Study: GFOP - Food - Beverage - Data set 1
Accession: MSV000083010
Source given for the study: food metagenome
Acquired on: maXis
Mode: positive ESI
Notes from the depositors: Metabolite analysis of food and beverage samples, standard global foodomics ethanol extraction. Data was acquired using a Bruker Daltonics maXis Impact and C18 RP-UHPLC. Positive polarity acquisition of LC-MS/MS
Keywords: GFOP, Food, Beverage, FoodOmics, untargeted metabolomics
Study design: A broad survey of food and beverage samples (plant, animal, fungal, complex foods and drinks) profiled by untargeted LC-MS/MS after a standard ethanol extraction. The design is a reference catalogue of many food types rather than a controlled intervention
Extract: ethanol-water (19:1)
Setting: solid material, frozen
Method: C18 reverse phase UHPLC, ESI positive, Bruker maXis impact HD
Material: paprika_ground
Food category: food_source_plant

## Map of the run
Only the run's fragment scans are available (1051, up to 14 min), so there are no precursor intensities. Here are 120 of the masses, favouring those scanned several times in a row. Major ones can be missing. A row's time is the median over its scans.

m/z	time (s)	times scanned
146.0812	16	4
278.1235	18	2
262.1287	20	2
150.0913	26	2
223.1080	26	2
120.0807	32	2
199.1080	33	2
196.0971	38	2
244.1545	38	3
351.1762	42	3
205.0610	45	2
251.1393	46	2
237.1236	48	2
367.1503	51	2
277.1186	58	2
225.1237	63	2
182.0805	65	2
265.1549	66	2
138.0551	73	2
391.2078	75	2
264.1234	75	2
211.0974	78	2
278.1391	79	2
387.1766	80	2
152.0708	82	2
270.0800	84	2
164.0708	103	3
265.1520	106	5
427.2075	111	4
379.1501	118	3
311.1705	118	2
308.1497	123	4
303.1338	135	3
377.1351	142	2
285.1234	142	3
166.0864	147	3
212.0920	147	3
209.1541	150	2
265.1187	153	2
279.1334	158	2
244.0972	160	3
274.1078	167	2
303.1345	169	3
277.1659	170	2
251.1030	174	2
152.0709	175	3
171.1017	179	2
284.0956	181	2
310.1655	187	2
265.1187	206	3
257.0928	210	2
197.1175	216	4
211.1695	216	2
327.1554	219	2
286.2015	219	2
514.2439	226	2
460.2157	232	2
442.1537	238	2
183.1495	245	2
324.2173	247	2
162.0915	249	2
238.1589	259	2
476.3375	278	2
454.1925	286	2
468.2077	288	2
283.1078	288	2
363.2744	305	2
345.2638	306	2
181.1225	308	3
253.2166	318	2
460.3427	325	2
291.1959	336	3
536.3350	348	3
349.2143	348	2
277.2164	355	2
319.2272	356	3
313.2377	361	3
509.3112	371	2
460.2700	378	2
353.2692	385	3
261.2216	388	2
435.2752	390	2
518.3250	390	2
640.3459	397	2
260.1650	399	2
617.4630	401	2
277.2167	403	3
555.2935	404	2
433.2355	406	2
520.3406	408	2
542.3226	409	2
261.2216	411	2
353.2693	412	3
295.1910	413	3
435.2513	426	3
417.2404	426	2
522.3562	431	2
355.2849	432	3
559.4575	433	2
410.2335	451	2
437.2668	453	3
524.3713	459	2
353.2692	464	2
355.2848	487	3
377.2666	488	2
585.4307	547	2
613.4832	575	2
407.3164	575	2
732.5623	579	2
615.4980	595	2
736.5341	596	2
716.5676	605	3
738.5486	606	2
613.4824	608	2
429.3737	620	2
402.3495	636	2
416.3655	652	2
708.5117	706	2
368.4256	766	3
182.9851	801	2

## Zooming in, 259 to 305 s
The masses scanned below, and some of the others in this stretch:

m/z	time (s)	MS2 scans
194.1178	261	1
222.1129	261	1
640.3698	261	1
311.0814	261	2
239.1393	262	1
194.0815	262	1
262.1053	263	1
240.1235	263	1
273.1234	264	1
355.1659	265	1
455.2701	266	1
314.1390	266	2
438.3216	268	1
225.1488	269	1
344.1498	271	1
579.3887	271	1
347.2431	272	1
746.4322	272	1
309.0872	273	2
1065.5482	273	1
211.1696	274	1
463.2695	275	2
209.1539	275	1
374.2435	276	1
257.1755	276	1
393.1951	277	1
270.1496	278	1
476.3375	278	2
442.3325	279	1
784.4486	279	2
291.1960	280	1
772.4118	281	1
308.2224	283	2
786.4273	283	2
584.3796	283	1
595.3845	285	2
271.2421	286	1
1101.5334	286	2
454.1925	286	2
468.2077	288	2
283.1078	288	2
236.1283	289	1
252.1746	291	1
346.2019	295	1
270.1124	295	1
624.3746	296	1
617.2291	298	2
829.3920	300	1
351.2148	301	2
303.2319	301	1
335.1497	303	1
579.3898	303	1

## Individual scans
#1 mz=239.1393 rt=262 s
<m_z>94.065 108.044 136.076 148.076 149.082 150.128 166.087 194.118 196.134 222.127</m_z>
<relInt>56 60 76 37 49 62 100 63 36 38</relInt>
Ion formula probably C12H19N2O3+.
Possible structures for C12H18N2O3 [M+H]+ (probability):
- CCNC(=O)C1=C(O)CC=C2CCC(CO)N21 0.08
- CC(=O)NCCCCn1c(C=O)ccc1CO 0.03
- other 0.89
Assigned peaks:
- 194.118 C11H16NO2+ (CH3NO lost)
- 166.087 C9H12NO2+ (C3H7NO lost)
- 150.128 C10H16N+ (C2H3NO3 lost)
- 148.076 C9H10NO+ (C3H9NO2 lost)
- 136.076 C8H10NO+
- 108.044 C6H6NO+
- 94.065 C6H8N+

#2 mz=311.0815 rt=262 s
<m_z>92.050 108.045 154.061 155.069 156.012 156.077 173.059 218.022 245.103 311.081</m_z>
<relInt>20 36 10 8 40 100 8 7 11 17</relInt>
Likely Sulfadimethoxine, COc1cc(NS(=O)(=O)c2ccc(N)cc2)nc(OC)n1 (C12H14N4O4S, [M+H]+). Likely class: Benzene and substituted derivatives.
Possible structures for C12H14N4O4S [M+H]+ (probability):
- Sulfadimethoxine, COc1cc(NS(=O)(=O)c2ccc(N)cc2)nc(OC)n1 0.79
- sulphamoprine, COc1cc(OC)nc(NS(=O)(=O)c2ccc(N)cc2)n1 0.09
- Sulfadoxine, COc1ncnc(NS(=O)(=O)c2ccc(N)cc2)c1OC 0.05
- other 0.07
Assigned peaks:
- 311.081 C12H15N4O4S+ (precursor)
- 245.103 C12H13N4O2+ (H2O2S lost)
- 218.022 C6H8N3O4S+ (*S(=O)(=O)Nc1cc(OC)nc(OC)n1)
- 156.077 C6H10N3O2+ (*Nc1cc(OC)nc(OC)n1)
- 156.012 C6H6NO2S+ (*S(=O)(=O)c1ccc(N)cc1)
- 154.061 C6H8N3O2+ (*Nc1cc(OC)nc(OC)n1)
- 108.045 C6H6NO+
- 92.050 C6H6N+ (*c1ccc(N)cc1)

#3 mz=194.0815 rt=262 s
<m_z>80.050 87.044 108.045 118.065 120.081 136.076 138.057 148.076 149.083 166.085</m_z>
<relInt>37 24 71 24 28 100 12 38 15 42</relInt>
Composition C10H12NO3+; not identified further.
Assigned peaks:
- 149.083 C9H11NO+•
- 148.076 C9H10NO+ (CH2O2 lost)
- 136.076 C8H10NO+ (C2H2O2 lost)
- 120.081 C8H10N+ (C2H2O3 lost)
- 118.065 C8H8N+ (C2H4O3 lost)
- 108.045 C6H6NO+ (C4H6O2 lost)
- 87.044 C4H7O2+
- 80.050 C5H6N+

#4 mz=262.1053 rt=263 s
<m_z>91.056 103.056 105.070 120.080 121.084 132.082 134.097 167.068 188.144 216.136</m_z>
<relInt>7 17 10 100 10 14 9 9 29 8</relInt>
Composition C12H17NNaO4+; not identified further. Another ion of the same compound would help confirm this.
Assigned peaks:
- 167.068 C7H12NaO3+ (C5H5NO lost)
- 134.097 C9H12N+
- 132.082 C9H10N+
- 120.080 C8H10N+
- 105.070 C8H9+

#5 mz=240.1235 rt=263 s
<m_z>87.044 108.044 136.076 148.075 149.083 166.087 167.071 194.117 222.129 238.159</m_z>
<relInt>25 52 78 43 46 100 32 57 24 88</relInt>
C12H18NO4+; most likely C12H17NO4 as [M+H]+. No structure assigned.
Assigned peaks:
- 194.117 C11H16NO2+ (CH2O2 lost)
- 167.071 C9H11O3+ (C3H7NO lost)
- 166.087 C9H12NO2+ (C3H6O2 lost)
- 149.083 C9H11NO+•
- 148.075 C9H10NO+ (C3H8O3 lost)
- 136.076 C8H10NO+
- 108.044 C6H6NO+
- 87.044 C4H7O2+

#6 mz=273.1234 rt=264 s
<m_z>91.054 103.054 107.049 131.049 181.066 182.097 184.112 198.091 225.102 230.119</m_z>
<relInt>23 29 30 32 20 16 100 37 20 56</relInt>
C15H17N2O3+; most likely C15H16N2O3 as [M+H]+. No structure assigned.
Assigned peaks:
- 225.102 C14H13N2O+ (CH4O2 lost)
- 198.091 C13H12NO+ (C2H5NO2 lost)
- 184.112 C13H14N+ (C2H3NO3 lost)
- 182.097 C13H12N+ (C2H5NO3 lost)
- 181.066 C13H9O+ (C2H8N2O2 lost)
- 131.049 C9H7O+
- 107.049 C7H7O+
- 103.054 C8H7+
- 91.054 C7H7+

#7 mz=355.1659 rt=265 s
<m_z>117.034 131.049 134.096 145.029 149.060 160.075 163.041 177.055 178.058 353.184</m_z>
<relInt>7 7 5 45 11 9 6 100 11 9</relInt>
C20H23N2O4+; most likely C20H22N2O4 as [M+H]+. No structure assigned.
Assigned peaks:
- 177.055 C10H9O3+
- 149.060 C9H9O2+
- 145.029 C9H5O2+
- 134.096 C9H12N+
- 131.049 C9H7O+
- 117.034 C8H5O+

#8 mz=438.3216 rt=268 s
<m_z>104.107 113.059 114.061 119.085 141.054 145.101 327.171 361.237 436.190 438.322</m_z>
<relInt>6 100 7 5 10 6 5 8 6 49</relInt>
Ion formula probably C25H44NO5+.
Assigned peaks:
- 438.322 C25H44NO5+ (precursor)
- 361.237 C22H33O4+
- 145.101 C11H13+
- 141.054 C7H9O3+
- 119.085 C9H11+
- 113.059 C6H9O2+
- 104.107 C5H14NO+

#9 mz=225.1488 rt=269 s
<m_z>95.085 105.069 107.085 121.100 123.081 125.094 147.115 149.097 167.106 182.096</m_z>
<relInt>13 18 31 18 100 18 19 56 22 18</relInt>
Ion formula probably C13H21O3+. Another ion of the same compound would help confirm this.
Assigned peaks:
- 167.106 C10H15O2+ (C3H6O lost)
- 149.097 C10H13O+ (C3H8O2 lost)
- 123.081 C8H11O+
- 107.085 C8H11+
- 105.069 C8H9+
- 95.085 C7H11+

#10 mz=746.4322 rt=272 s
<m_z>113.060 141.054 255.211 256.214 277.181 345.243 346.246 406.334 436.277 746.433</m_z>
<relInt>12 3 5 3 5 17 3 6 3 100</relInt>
By mass alone: 141.054 C7H9O3+, 113.060 C6H9O2+.

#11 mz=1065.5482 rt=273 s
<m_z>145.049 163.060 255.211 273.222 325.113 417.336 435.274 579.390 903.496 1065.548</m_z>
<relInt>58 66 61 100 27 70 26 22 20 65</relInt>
Composition C51H85O23+; not identified further.
Assigned peaks:
- 1065.548 C51H85O23+ (precursor)
- 903.496 C45H75O18+
- 435.274 C25H39O6+
- 417.336 C27H45O3+
- 325.113 C12H21O10+
- 273.222 C19H29O+
- 255.211 C19H27+
- 163.060 C6H11O5+
- 145.049 C6H9O4+

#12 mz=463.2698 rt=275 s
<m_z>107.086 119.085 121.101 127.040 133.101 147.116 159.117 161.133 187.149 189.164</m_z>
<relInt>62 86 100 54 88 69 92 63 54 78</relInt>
Ion formula probably C26H39O7+.
Assigned peaks:
- 189.164 C14H21+
- 161.133 C12H17+
- 159.117 C12H15+
- 147.116 C11H15+
- 133.101 C10H13+
- 127.040 C6H7O3+
- 121.101 C9H13+
- 119.085 C9H11+
- 107.086 C8H11+

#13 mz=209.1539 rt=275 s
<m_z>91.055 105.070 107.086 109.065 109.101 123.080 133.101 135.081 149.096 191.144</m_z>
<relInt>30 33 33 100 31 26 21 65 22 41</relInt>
Composition C13H21O2+; not identified further.
Assigned peaks:
- 191.144 C13H19O+ (H2O lost)
- 149.096 C10H13O+ (C3H8O lost)
- 135.081 C9H11O+ (C4H10O lost)
- 133.101 C10H13+ (C3H8O2 lost)
- 123.080 C8H11O+ (C5H10O lost)
- 109.101 C8H13+
- 109.065 C7H9O+
- 107.086 C8H11+
- 105.070 C8H9+
- 91.055 C7H7+

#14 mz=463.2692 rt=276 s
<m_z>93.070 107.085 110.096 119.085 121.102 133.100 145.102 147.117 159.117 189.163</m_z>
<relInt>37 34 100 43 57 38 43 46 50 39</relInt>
Ion formula probably C26H39O7+.
Assigned peaks:
- 159.117 C12H15+
- 147.117 C11H15+
- 145.102 C11H13+
- 133.100 C10H13+
- 121.102 C9H13+
- 119.085 C9H11+
- 107.085 C8H11+
- 93.070 C7H9+

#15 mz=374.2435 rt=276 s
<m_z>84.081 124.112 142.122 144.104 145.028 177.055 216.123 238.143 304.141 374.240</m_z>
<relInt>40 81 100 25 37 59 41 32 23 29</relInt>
Tentative formulas, best first: C17H38NNaO4P+, score 0.09; C21H32N3O3+, score 0.09. By mass alone: 124.112 C8H14N+, 84.081 C5H10N+. Possible markers: 84.081 (lysine or pipecolate immonium).

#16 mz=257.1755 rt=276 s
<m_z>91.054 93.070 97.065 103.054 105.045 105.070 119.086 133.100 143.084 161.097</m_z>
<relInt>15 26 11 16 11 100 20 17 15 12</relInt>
Ion formula probably C14H25O4+.
Assigned peaks:
- 161.097 C11H13O+
- 133.100 C10H13+
- 119.086 C9H11+
- 105.070 C8H9+
- 103.054 C8H7+
- 97.065 C6H9O+
- 93.070 C7H9+
- 91.054 C7H7+

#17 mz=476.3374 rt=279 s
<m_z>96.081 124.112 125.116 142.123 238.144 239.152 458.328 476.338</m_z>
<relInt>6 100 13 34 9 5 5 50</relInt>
Ion formula probably C28H46NO5+.
Assigned peaks:
- 476.338 C28H46NO5+ (precursor)
- 458.328 C28H44NO4+ (H2O lost)
- 238.144 C13H20NO3+
- 142.123 C8H16NO+
- 124.112 C8H14N+
- 96.081 C6H10N+

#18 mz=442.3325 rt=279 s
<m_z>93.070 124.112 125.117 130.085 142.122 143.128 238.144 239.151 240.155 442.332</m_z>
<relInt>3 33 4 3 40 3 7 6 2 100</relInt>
Ion formula probably C28H44NO3+.
Assigned peaks:
- 442.332 C28H44NO3+ (precursor)
- 239.151 C13H21NO3+•
- 238.144 C13H20NO3+
- 142.122 C8H16NO+
- 130.085 C6H12NO2+
- 124.112 C8H14N+
- 93.070 C7H9+

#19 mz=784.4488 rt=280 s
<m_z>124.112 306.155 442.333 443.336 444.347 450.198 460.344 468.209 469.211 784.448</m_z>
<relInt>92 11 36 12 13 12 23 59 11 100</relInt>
Precursor loses C12H20O10 to 460.344. By mass alone: 124.112 C8H14N+.

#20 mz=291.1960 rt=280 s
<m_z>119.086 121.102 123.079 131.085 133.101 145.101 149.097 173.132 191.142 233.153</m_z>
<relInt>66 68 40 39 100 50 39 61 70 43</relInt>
C18H27O3+; most likely C18H26O3 as [M+H]+. No structure assigned.
Assigned peaks:
- 233.153 C15H21O2+ (C3H6O lost)
- 191.142 C13H19O+
- 173.132 C13H17+
- 149.097 C10H13O+
- 145.101 C11H13+
- 133.101 C10H13+
- 131.085 C10H11+
- 121.102 C9H13+
- 119.086 C9H11+

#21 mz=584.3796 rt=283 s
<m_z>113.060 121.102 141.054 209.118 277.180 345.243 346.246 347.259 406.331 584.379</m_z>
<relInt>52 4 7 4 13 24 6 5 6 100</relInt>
By mass alone: 141.054 C7H9O3+, 121.102 C9H13+, 113.060 C6H9O2+.

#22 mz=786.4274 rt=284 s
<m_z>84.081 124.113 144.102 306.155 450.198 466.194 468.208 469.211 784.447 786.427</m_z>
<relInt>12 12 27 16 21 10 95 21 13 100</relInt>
By mass alone: 144.102 C7H14NO2+.

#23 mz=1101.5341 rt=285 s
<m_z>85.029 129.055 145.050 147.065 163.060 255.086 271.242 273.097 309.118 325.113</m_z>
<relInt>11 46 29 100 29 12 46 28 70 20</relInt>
C50H85O26+; most likely C50H84O26 as [M+H]+. No structure assigned. Likely class: Prenol lipids.
Possible structures for C50H84O26 [M+H]+ (probability):
- C=CC(C)(CCC=C(C)CCC=C(C)CCC=C(C)COC1OC(COC2OC(C)C(O)C(O)C2O)C(O)C(O)C1OC1OC(CO)C(O)C(O)C1O)OC1OC(CO)C(O)C(O)C1OC1OC(CO)C(O)C(O)C1O 0.20
- Capsianoside III, C=CC(C)(CCC=C(C)CCC=C(C)CCC=C(C)COC1OC(CO)C(O)C(O)C1OC1OC(COC2OC(C)C(O)C(O)C2O)C(O)C(O)C1O)OC1OC(CO)C(O)C(O)C1OC1OC(CO)C(O)C(O)C1O 0.17
- C=CC(C)(CCC=C(C)CCC=C(C)CCC=C(C)COC1OC(COC2OC(C)C(O)C(O)C2O)C(O)C(O)C1OC1OC(CO)C(O)C(O)C1O)OC1OC(CO)C(OC2OC(CO)C(O)C(O)C2O)C(O)C1O 0.05
- C=CC(C)(CCC=C(C)CCC=C(C)C(O)CC=C(C)COC1OC(COC2OC(C)C(O)C(O)C2O)C(OC2OC(C)C(O)C(O)C2O)C(O)C1O)OC1OC(CO)C(O)C(O)C1OC1OC(CO)C(O)C(O)C1O 0.04
- other 0.54
Assigned peaks:
- 325.113 C12H21O10+
- 309.118 C12H21O9+
- 273.097 C12H17O7+
- 271.242 C20H31+
- 255.086 C12H15O6+
- 163.060 C6H11O5+
- 147.065 C6H11O4+
- 145.050 C6H9O4+
- 129.055 C6H9O3+
- 85.029 C4H5O2+

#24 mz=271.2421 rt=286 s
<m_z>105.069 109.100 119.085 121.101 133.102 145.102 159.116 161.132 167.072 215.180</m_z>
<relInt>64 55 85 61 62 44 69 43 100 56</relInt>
Composition C20H31+; not identified further.
Assigned peaks:
- 215.180 C16H23+ (C4H8 lost)
- 161.132 C12H17+
- 133.102 C10H13+
- 121.101 C9H13+
- 119.085 C9H11+
- 109.100 C8H13+
- 105.069 C8H9+

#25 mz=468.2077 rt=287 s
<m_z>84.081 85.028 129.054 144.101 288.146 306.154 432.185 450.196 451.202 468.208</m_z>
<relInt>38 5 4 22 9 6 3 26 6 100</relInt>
Ion formula probably C19H34NO12+.
Assigned peaks:
- 468.208 C19H34NO12+ (precursor)
- 450.196 C19H32NO11+ (H2O lost)
- 432.185 C19H30NO10+ (2 H2O lost)
- 306.154 C13H24NO7+
- 144.101 C7H14NO2+
- 129.054 C6H9O3+
- 85.028 C4H5O2+
- 84.081 C5H10N+

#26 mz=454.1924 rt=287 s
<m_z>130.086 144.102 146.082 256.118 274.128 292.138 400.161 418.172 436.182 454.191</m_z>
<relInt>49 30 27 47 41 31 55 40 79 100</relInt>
Composition C18H32NO12+; not identified further.
Assigned peaks:
- 454.191 C18H32NO12+ (precursor)
- 436.182 C18H30NO11+ (H2O lost)
- 418.172 C18H28NO10+ (2 H2O lost)
- 400.161 C18H26NO9+ (3 H2O lost)
- 292.138 C12H22NO7+
- 274.128 C12H20NO6+
- 256.118 C12H18NO5+
- 146.082 C6H12NO3+
- 144.102 C7H14NO2+
- 130.086 C6H12NO2+

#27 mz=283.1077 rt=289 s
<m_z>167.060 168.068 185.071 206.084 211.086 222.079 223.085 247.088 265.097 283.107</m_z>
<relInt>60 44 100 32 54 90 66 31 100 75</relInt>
C16H15N2O3+; most likely C16H14N2O3 as [M+H]+. No structure assigned. Likely class: Harmala alkaloids.
Possible structures (probability):
- 3,4,5-trihydroxy-1-(9H-pyrido[3,4-b]indol-1-yl)pentan-1-one, O=C(CC(O)C(O)CO)c1nccc2c1[nH]c1ccccc12 as [M+H-H2O]+ 0.05
- O=C(CO)CCC(=O)c1nccc2c1[nH]c1ccccc12 as [M+H]+ (in silico) 0.04
- OC12COC(Cc3nccc4c3[nH]c3ccccc34)C1O2 as [M+H]+ 0.04
- other 0.87
Assigned peaks:
- 283.107 C16H15N2O3+ (precursor)
- 265.097 C16H13N2O2+ (H2O lost)
- 222.079 C14H10N2O+•
- 211.086 C13H11N2O+ (C3H4O2 lost)
- 206.084 C14H10N2+•
- 185.071 C11H9N2O+ (C5H6O2 lost)
- 168.068 C11H8N2+•
- 167.060 C11H7N2+

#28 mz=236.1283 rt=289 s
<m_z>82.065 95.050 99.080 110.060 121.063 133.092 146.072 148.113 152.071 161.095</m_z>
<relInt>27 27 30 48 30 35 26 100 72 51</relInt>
C13H18NO3+; most likely C13H17NO3 as [M+H]+. No structure assigned.
Assigned peaks:
- 152.071 C8H10NO2+ (C5H8O lost)
- 148.113 C10H14N+ (C3H4O3 lost)
- 146.072 C10H10O+•
- 110.060 C6H8NO+
- 99.080 C6H11O+
- 95.050 C6H7O+
- 82.065 C5H8N+

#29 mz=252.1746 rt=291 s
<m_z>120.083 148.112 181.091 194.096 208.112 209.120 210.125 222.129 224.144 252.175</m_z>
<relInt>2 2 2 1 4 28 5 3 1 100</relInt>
Tentative formulas, best first: C18H22N+, score 0.87. Top candidate: [M+H]+ of C18H21N. If C18H22N+: assigned product ions: 224.144 C16H18N+, 208.112 C15H14N+, 194.096 C14H12N+, 148.112 C10H14N+.

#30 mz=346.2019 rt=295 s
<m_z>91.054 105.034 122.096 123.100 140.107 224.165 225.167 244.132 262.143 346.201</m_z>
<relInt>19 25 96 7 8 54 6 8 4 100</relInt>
Composition C20H28NO4+; not identified further. Likely class: Benzene and substituted derivatives.
Assigned peaks:
- 346.201 C20H28NO4+ (precursor)
- 262.143 C15H20NO3+ (C5H8O lost)
- 224.165 C13H22NO2+
- 140.107 C8H14NO+
- 122.096 C8H12N+
- 105.034 C7H5O+
- 91.054 C7H7+

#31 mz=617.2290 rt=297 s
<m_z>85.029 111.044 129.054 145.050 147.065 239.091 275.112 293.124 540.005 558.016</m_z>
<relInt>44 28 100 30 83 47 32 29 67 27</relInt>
Composition C24H41O18+; not identified further.
Assigned peaks:
- 293.124 C12H21O8+
- 275.112 C12H19O7+
- 239.091 C12H15O5+
- 147.065 C6H11O4+
- 145.050 C6H9O4+
- 129.054 C6H9O3+
- 111.044 C6H7O2+
- 85.029 C4H5O2+

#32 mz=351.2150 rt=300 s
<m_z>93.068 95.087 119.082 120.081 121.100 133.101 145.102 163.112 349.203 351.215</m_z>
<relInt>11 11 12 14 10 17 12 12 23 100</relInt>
By mass alone: 133.101 C10H13+, 120.081 C8H10N+. Possible markers: 120.081 (phenylalanine immonium).

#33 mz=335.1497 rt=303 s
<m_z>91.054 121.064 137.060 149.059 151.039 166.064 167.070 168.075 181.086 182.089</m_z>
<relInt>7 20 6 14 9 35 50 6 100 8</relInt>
C18H23O6+; most likely C18H22O6 as [M+H]+. No structure assigned. Likely class: Stilbenes.
Assigned peaks:
- 181.086 C10H13O3+
- 167.070 C9H11O3+
- 151.039 C8H7O3+
- 149.059 C9H9O2+
- 137.060 C8H9O2+
- 121.064 C8H9O+
- 91.054 C7H7+

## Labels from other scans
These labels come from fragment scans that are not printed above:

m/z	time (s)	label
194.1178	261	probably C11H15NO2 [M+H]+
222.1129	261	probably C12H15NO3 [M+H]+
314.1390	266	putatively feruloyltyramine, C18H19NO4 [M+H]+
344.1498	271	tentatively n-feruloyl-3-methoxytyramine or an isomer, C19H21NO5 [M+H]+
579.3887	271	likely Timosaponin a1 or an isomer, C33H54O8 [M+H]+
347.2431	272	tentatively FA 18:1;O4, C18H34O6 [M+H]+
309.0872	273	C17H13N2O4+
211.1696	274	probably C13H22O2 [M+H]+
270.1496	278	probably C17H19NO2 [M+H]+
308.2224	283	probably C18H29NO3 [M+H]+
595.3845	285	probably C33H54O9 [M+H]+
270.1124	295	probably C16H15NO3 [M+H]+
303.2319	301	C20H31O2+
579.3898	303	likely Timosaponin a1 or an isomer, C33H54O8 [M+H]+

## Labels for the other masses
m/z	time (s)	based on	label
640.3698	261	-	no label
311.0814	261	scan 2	likely Sulfadimethoxine, C12H14N4O4S [M+H]+, often an added standard
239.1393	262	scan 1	tentatively C12H19N2O3+
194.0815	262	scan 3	C10H12NO3+
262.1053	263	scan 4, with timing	probably [M+Na]+ of the molecule that gives 240.1235 (C12H17NO4)
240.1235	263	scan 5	probably C12H17NO4 [M+H]+
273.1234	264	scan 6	probably C15H16N2O3 [M+H]+
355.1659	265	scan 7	probably C20H22N2O4 [M+H]+
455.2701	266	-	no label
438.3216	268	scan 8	tentatively C25H44NO5+
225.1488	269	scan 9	tentatively C13H21O3+
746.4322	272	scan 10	no label
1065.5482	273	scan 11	C51H85O23+
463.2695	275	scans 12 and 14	tentatively C26H39O7+
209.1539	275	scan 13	C13H21O2+
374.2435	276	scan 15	no label
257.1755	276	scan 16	tentatively C14H25O4+
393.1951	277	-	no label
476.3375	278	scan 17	tentatively C28H46NO5+
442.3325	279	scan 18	tentatively C28H44NO3+
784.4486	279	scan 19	no label
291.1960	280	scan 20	probably C18H26O3 [M+H]+
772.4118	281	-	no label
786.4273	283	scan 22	no label
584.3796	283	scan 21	no label
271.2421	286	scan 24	C20H31+
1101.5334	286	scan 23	probably C50H84O26 [M+H]+
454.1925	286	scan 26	C18H32NO12+
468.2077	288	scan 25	tentatively C19H34NO12+
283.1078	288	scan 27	probably C16H14N2O3 [M+H]+
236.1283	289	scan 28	probably C13H17NO3 [M+H]+
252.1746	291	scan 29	no label
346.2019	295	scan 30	C20H28NO4+
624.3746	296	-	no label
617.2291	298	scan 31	C24H41O18+
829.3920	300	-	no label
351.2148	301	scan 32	no label
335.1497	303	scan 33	probably C18H22O6 [M+H]+

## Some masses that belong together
- At 263 s, 2 masses probably come from one molecule, C12H17NO4: 240.1235 [M+H]+ and 262.1053 [M+Na]+.